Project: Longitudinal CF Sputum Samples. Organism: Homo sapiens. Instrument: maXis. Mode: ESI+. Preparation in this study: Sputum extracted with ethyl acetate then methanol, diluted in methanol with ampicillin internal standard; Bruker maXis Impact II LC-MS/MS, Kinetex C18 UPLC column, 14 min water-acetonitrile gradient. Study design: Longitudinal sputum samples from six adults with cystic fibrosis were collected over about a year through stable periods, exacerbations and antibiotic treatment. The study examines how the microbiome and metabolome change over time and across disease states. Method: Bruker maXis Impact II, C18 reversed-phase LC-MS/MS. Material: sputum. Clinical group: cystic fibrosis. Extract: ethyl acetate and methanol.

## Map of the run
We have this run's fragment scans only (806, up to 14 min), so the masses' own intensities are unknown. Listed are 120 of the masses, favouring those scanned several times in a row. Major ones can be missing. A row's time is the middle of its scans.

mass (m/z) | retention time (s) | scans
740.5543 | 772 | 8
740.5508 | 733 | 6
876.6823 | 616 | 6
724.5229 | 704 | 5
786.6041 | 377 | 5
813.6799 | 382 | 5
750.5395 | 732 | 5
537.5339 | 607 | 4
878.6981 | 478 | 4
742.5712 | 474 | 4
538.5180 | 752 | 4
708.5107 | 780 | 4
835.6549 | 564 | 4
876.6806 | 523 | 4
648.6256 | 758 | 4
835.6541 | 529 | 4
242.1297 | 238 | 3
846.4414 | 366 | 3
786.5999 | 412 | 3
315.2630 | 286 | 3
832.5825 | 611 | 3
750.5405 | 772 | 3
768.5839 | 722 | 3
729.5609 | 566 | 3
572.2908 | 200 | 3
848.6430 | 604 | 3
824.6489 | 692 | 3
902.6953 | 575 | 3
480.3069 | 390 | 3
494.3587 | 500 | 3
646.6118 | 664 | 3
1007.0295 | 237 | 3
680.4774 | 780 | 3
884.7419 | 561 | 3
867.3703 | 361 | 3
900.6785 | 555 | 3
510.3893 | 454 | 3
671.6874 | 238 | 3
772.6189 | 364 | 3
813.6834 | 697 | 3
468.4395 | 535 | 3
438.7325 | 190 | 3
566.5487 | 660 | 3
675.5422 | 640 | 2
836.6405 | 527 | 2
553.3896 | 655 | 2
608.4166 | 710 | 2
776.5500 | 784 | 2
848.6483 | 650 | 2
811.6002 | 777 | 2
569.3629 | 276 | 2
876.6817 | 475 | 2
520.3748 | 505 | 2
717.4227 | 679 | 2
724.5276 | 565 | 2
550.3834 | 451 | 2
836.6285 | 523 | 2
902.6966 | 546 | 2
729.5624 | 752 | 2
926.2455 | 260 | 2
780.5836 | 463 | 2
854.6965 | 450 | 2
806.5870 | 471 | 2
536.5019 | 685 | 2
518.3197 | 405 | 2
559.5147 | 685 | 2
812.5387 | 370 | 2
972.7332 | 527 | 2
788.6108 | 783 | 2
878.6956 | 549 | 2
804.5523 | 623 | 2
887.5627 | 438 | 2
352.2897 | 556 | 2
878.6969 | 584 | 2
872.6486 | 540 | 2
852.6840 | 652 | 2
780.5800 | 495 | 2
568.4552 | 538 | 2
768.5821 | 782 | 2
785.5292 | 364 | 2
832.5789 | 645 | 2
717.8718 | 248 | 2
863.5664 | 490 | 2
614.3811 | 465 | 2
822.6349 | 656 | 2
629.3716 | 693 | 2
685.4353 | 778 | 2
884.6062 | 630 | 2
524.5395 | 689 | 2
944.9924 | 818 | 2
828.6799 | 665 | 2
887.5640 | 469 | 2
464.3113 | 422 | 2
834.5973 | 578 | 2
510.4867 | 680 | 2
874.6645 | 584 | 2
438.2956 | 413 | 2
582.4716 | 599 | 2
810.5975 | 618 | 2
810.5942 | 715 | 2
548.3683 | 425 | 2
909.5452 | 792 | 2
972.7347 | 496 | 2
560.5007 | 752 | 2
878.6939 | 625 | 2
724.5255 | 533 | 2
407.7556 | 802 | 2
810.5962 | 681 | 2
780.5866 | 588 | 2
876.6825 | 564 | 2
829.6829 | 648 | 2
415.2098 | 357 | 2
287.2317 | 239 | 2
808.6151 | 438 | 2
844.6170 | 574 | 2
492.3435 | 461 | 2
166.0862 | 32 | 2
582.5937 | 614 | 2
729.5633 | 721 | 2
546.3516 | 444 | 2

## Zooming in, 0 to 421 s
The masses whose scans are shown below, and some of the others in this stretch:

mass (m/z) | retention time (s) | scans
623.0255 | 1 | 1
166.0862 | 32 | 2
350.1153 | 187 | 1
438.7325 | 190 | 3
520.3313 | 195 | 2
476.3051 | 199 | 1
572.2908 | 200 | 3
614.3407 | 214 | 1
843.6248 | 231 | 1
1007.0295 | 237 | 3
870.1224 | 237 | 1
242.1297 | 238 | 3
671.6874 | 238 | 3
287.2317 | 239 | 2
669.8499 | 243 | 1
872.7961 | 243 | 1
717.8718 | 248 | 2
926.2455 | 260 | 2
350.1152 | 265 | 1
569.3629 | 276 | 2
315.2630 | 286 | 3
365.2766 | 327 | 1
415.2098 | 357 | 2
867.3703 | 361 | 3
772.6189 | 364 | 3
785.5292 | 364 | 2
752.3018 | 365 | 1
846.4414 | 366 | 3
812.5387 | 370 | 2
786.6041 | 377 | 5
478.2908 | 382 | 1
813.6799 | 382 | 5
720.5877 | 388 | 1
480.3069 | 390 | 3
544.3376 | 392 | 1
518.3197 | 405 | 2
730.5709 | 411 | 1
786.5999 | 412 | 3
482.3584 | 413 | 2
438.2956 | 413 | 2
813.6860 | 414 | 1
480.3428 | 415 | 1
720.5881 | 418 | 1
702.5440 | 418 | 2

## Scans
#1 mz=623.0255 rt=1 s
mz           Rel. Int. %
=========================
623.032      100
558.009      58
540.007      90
Reads as inorganic or metal-containing ion. A better scan would help confirm this.

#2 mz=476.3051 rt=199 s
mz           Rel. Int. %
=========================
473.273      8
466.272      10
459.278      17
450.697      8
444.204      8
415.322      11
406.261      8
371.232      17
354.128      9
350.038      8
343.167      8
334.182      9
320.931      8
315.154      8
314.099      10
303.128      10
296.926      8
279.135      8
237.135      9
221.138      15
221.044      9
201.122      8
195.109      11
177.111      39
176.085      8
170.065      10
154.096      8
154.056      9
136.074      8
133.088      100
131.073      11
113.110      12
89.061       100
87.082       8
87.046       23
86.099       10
Tentative composition C20H46NO11+.
Peaks:
170.065 C4H12NO6+
177.111 C8H17O4+
221.138 C10H21O5+
303.128 C10H23O10+ (C10H23NO lost)
459.278 C20H43O11+ (NH3 lost)

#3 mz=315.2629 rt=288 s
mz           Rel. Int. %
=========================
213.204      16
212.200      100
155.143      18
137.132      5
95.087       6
[M+H]+ of C17H34N2O3; best candidate, uncertain: 2-[3-(decanoylamino)propyl-dimethylazaniumyl]acetate, CCCCCCCCCC(=O)NCCC[N+](C)(C)CC(=O)[O-].
Peaks:
95.087 C7H11+
137.132 C10H17+ (C7H18N2O3 lost)
155.143 C10H19O+ (C7H16N2O2 lost)
212.200 C13H26NO+ (C4H9NO2 lost)
Candidates for C17H34N2O3 [M+H]+, with the chance of each:
2-[3-(decanoylamino)propyl-dimethylazaniumyl]acetate, CCCCCCCCCC(=O)NCCC[N+](C)(C)CC(=O)[O-], p=0.53
not listed, p=0.47

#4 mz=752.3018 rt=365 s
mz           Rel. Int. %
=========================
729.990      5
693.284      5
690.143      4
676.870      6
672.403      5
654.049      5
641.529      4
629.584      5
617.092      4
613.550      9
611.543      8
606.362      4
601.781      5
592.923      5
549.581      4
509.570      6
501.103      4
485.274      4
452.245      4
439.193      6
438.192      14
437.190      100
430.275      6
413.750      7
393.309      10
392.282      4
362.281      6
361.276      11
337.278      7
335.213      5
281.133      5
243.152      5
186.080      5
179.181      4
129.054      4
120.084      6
Formula candidates: C39H50N3O8S2+ 0.20.

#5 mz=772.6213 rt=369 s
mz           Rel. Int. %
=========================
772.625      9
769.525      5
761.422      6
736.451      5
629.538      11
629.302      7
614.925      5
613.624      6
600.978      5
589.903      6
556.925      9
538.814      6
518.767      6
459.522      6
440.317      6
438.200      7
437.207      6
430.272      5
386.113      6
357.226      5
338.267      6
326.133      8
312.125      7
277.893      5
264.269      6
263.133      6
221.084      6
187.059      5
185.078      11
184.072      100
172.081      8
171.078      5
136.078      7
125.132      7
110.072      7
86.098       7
[M+H]+ of PC O-36:2, C44H86NO7P (rule-based lipid annotation).
Peaks:
86.098 C5H12N+
125.132 C9H17+
171.078 C5H16O4P+
264.269 C18H34N+
326.133 C12H25NO7P+
338.267 C20H36NO3+
430.272 C22H41NO5P+
613.624 C43H81O+ (CH6NO6P lost)
772.625 C44H87NO7P+ (precursor)

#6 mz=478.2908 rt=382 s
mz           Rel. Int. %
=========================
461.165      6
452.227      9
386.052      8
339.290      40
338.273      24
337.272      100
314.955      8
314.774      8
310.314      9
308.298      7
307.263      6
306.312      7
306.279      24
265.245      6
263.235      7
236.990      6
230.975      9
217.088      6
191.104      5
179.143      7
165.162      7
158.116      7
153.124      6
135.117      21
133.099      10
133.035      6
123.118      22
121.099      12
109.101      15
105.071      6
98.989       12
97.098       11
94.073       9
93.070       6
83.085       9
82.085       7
[M+H]+ of LPE 18:2, C23H44NO7P (rule-based lipid annotation).
Peaks:
83.085 C6H11+
93.070 C7H9+
109.101 C8H13+
123.118 C9H15+
135.117 C10H15+
158.116 C8H16NO2+
165.162 C12H21+
179.143 C12H19O+
263.235 C18H31O+
306.279 C20H36NO+ (C3H9O6P lost)
306.312 C21H40N+ (C2H5O7P lost)
307.263 C20H35O2+ (C3H10NO5P lost)
337.272 C21H37O3+ (C2H8NO4P lost)
339.290 C21H39O3+ (C2H6NO4P lost)

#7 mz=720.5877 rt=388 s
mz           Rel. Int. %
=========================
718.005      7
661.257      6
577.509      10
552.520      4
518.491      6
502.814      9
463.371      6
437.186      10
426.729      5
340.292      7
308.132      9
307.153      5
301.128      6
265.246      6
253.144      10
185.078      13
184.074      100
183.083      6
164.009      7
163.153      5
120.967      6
ether phosphatidylcholine; PC O-32:0; C40H82NO7P; [M+H]+.
Peaks:
120.967 C2H2O4P+
164.009 C4H7NO4P+
253.144 C14H21O4+

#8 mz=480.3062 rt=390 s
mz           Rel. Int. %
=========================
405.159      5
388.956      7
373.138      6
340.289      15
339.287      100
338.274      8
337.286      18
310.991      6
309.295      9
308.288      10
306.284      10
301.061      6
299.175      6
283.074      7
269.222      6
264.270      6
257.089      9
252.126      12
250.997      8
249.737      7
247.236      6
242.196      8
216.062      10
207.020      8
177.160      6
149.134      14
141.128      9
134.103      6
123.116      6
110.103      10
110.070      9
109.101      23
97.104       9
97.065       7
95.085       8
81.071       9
[M+H]+ of LPE 18:1, C23H46NO7P (rule-based lipid annotation).
Peaks:
95.085 C7H11+
97.065 C6H9O+
109.101 C8H13+
123.116 C9H15+
141.128 C9H17O+
207.020 C10H8O3P+
216.062 C5H15NO6P+
264.270 C18H34N+
337.286 C18H42O3P+ (C5H5NO4 lost)
339.287 C21H39O3+ (C2H8NO4P lost)

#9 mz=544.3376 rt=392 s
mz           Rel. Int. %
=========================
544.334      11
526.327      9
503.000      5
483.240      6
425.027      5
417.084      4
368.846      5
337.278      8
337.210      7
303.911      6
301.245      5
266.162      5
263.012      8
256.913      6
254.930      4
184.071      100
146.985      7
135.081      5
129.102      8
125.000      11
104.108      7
C28H51NO7P+; most likely C28H50NO7P as [M+H]+. No structure assigned.
Peaks:
104.108 C5H14NO+
125.000 C2H6O4P+
135.081 C9H11O+
146.985 C4H4O4P+
337.210 C16H34O5P+
526.327 C28H49NO6P+ (H2O lost)
544.334 C28H51NO7P+ (precursor)

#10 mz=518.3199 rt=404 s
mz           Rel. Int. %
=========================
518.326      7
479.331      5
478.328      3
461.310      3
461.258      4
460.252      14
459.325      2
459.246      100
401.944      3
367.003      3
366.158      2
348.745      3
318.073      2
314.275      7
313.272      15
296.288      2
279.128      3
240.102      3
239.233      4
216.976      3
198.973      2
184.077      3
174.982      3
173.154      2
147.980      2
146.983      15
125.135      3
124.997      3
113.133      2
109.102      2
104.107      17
Lipid LPC 16:0 (C24H50NO7P, [M+Na]+); chains and positions are not fixed.
Peaks:
104.107 C5H14NO+
313.272 C19H37O3+
459.246 C21H41NaO7P+ (C3H9N lost)
518.326 C24H50NNaO7P+ (precursor)

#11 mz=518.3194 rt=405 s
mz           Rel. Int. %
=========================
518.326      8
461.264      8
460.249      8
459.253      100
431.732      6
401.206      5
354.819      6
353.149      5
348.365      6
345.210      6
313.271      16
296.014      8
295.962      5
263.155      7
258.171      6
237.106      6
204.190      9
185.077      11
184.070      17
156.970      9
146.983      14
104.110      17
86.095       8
Composition C24H50NNaO7P+; not identified further. A better scan would help confirm this. Much of the strong signal is not assigned to this ion.

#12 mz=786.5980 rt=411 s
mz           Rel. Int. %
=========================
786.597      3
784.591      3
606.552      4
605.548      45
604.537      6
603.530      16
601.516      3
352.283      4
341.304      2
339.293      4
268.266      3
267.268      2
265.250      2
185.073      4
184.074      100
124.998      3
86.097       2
Lipid: PC 36:2 (C44H84NO8P, [M+H]+). Only the total of carbons and double bonds is known.
Peaks:
604.537 C35H75NO4P+ (C9H10O4 lost)
605.548 C39H73O4+ (C5H12NO4P lost)

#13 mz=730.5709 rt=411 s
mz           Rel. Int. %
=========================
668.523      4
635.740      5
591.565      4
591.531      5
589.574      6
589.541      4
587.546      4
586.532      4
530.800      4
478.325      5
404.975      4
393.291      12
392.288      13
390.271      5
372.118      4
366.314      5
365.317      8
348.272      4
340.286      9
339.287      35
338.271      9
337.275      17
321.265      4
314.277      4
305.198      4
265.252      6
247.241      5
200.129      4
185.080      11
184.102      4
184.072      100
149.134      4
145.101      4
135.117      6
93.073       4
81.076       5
Composition C41H81NO7P+; not identified further. Likely class: Glycerophospholipids.
Peaks:
135.117 C10H15+
185.080 C9H13O4+
200.129 C10H18NO3+
247.241 C18H31+
265.252 C18H33O+
337.275 C21H37O3+
338.271 C20H36NO3+
339.287 C21H39O3+
340.286 C20H38NO3+
392.288 C20H43NO4P+
478.325 C24H49NO6P+
591.531 C38H71O4+ (C3H10NO3P lost)

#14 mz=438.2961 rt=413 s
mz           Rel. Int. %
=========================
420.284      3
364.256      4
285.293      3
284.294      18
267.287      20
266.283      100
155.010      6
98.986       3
C21H44NO6P, seen as [M+H]+: LPE O-16:1.
Peaks:
155.010 C3H8O5P+
266.283 C18H36N+ (C3H9O6P lost)
284.294 C18H38NO+ (C3H7O5P lost)
420.284 C21H43NO5P+ (H2O lost)

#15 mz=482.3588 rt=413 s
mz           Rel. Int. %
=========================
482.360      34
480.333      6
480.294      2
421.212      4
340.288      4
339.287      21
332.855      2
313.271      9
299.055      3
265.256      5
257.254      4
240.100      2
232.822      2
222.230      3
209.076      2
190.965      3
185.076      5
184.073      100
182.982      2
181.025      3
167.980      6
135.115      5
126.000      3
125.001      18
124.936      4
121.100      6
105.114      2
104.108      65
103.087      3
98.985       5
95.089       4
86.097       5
Probably LPC O-16:0, C24H52NO6P, as [M+H]+.
Peaks:
86.097 C5H12N+
98.985 H4O4P+
104.108 C5H14NO+
121.100 C9H13+
125.001 C2H6O4P+
313.271 C19H37O3+
339.287 C21H39O3+
482.360 C24H53NO6P+ (precursor)

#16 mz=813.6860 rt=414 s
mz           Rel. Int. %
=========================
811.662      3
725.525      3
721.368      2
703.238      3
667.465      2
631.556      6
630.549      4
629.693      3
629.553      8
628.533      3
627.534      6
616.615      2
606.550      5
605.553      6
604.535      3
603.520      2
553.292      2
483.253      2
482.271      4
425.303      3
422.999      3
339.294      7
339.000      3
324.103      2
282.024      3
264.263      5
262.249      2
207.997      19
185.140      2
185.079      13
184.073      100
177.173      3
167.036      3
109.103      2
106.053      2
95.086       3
Fragments are those of a sphingomyelin. Mass fits SM 42:2;O2, C47H93N2O6P, as [M+H]+. Sum composition; the individual chains are not resolved.

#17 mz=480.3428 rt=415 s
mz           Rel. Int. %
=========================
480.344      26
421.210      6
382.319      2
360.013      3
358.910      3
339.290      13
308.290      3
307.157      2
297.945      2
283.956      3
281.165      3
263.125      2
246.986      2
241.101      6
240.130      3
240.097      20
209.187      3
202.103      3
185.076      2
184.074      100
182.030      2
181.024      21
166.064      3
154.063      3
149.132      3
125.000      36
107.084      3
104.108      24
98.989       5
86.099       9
C24H51NO6P+; most likely C24H50NO6P as [M+H]+. No structure assigned.
Peaks:
104.108 C5H14NO+
125.000 C2H6O4P+
181.024 C5H10O5P+
240.097 C8H19NO5P+
339.290 C21H39O3+
480.344 C24H51NO6P+ (precursor)

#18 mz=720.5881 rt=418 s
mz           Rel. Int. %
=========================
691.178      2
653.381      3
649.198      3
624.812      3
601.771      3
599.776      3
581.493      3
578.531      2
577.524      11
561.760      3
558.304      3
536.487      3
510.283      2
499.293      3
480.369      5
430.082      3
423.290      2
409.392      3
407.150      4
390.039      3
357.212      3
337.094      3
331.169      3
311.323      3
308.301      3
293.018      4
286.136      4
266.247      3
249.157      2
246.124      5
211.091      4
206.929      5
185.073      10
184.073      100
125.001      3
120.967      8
ether phosphatidylcholine; PC O-32:0; C40H82NO7P; [M+H]+.
Peaks:
120.967 C2H2O4P+
246.124 C11H21NO3P+

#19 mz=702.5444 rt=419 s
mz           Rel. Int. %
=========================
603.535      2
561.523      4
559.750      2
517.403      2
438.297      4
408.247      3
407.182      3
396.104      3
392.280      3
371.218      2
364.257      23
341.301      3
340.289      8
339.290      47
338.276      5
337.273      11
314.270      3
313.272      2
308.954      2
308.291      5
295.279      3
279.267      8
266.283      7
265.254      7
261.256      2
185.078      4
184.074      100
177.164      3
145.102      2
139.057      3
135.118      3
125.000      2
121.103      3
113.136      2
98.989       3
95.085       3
Composition C39H77NO7P+; not identified further. Likely class: Glycerophospholipids.
Peaks:
265.254 C18H33O+
266.283 C18H36N+
279.267 C19H35O+
337.273 C21H37O3+
339.290 C21H39O3+
364.257 C18H39NO4P+
561.523 C37H69O3+ (C2H8NO4P lost)

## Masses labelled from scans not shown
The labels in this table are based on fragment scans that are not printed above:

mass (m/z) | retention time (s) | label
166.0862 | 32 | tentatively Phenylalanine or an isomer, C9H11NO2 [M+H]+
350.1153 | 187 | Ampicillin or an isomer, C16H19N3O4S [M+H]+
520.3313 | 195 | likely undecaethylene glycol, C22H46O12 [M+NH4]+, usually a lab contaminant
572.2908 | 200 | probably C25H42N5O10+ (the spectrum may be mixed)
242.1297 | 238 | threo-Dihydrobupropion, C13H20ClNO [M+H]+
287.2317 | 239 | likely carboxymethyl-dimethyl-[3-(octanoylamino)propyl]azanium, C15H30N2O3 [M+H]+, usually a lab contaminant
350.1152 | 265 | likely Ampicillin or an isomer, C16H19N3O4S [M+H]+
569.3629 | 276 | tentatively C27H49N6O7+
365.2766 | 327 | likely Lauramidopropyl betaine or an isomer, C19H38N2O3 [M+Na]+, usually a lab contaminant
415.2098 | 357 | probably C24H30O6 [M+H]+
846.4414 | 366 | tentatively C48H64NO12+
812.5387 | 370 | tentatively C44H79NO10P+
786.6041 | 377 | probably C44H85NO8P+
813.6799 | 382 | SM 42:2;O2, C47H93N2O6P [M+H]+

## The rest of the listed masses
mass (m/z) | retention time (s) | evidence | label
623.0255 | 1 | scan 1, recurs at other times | probably an inorganic or metal-containing ion (perhaps background, or a peak's tail)
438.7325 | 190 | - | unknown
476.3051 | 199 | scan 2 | tentatively C20H46NO11+, in a PEG-type series, so probably a contaminant
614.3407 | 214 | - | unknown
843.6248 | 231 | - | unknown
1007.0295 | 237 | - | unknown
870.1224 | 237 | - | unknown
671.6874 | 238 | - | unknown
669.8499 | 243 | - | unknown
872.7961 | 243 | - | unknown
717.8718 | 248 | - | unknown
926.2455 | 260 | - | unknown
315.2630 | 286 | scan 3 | tentatively 2-[3-(decanoylamino)propyl-dimethylazaniumyl]acetate, C17H34N2O3 [M+H]+, usually a lab contaminant
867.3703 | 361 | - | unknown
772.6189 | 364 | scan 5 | PC O-36:2, C44H86NO7P [M+H]+
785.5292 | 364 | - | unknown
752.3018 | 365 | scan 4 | unknown
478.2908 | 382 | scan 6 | LPE 18:2, C23H44NO7P [M+H]+
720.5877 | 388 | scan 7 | PC O-32:0, C40H82NO7P [M+H]+
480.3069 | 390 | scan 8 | LPE 18:1, C23H46NO7P [M+H]+
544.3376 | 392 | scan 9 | probably C28H50NO7P [M+H]+
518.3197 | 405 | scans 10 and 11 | LPC 16:0, C24H50NO7P [M+Na]+
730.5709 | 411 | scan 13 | C41H81NO7P+
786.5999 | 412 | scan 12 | PC 36:2, C44H84NO8P [M+H]+
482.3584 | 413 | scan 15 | likely LPC O-16:0, C24H52NO6P [M+H]+
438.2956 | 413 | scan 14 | putatively LPE O-16:1, C21H44NO6P [M+H]+
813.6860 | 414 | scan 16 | SM 42:2;O2, C47H93N2O6P [M+H]+
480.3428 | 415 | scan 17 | probably C24H50NO6P [M+H]+
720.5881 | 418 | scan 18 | PC O-32:0, C40H82NO7P [M+H]+
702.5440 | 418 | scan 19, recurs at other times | C39H77NO7P+ (perhaps background, or a peak's tail)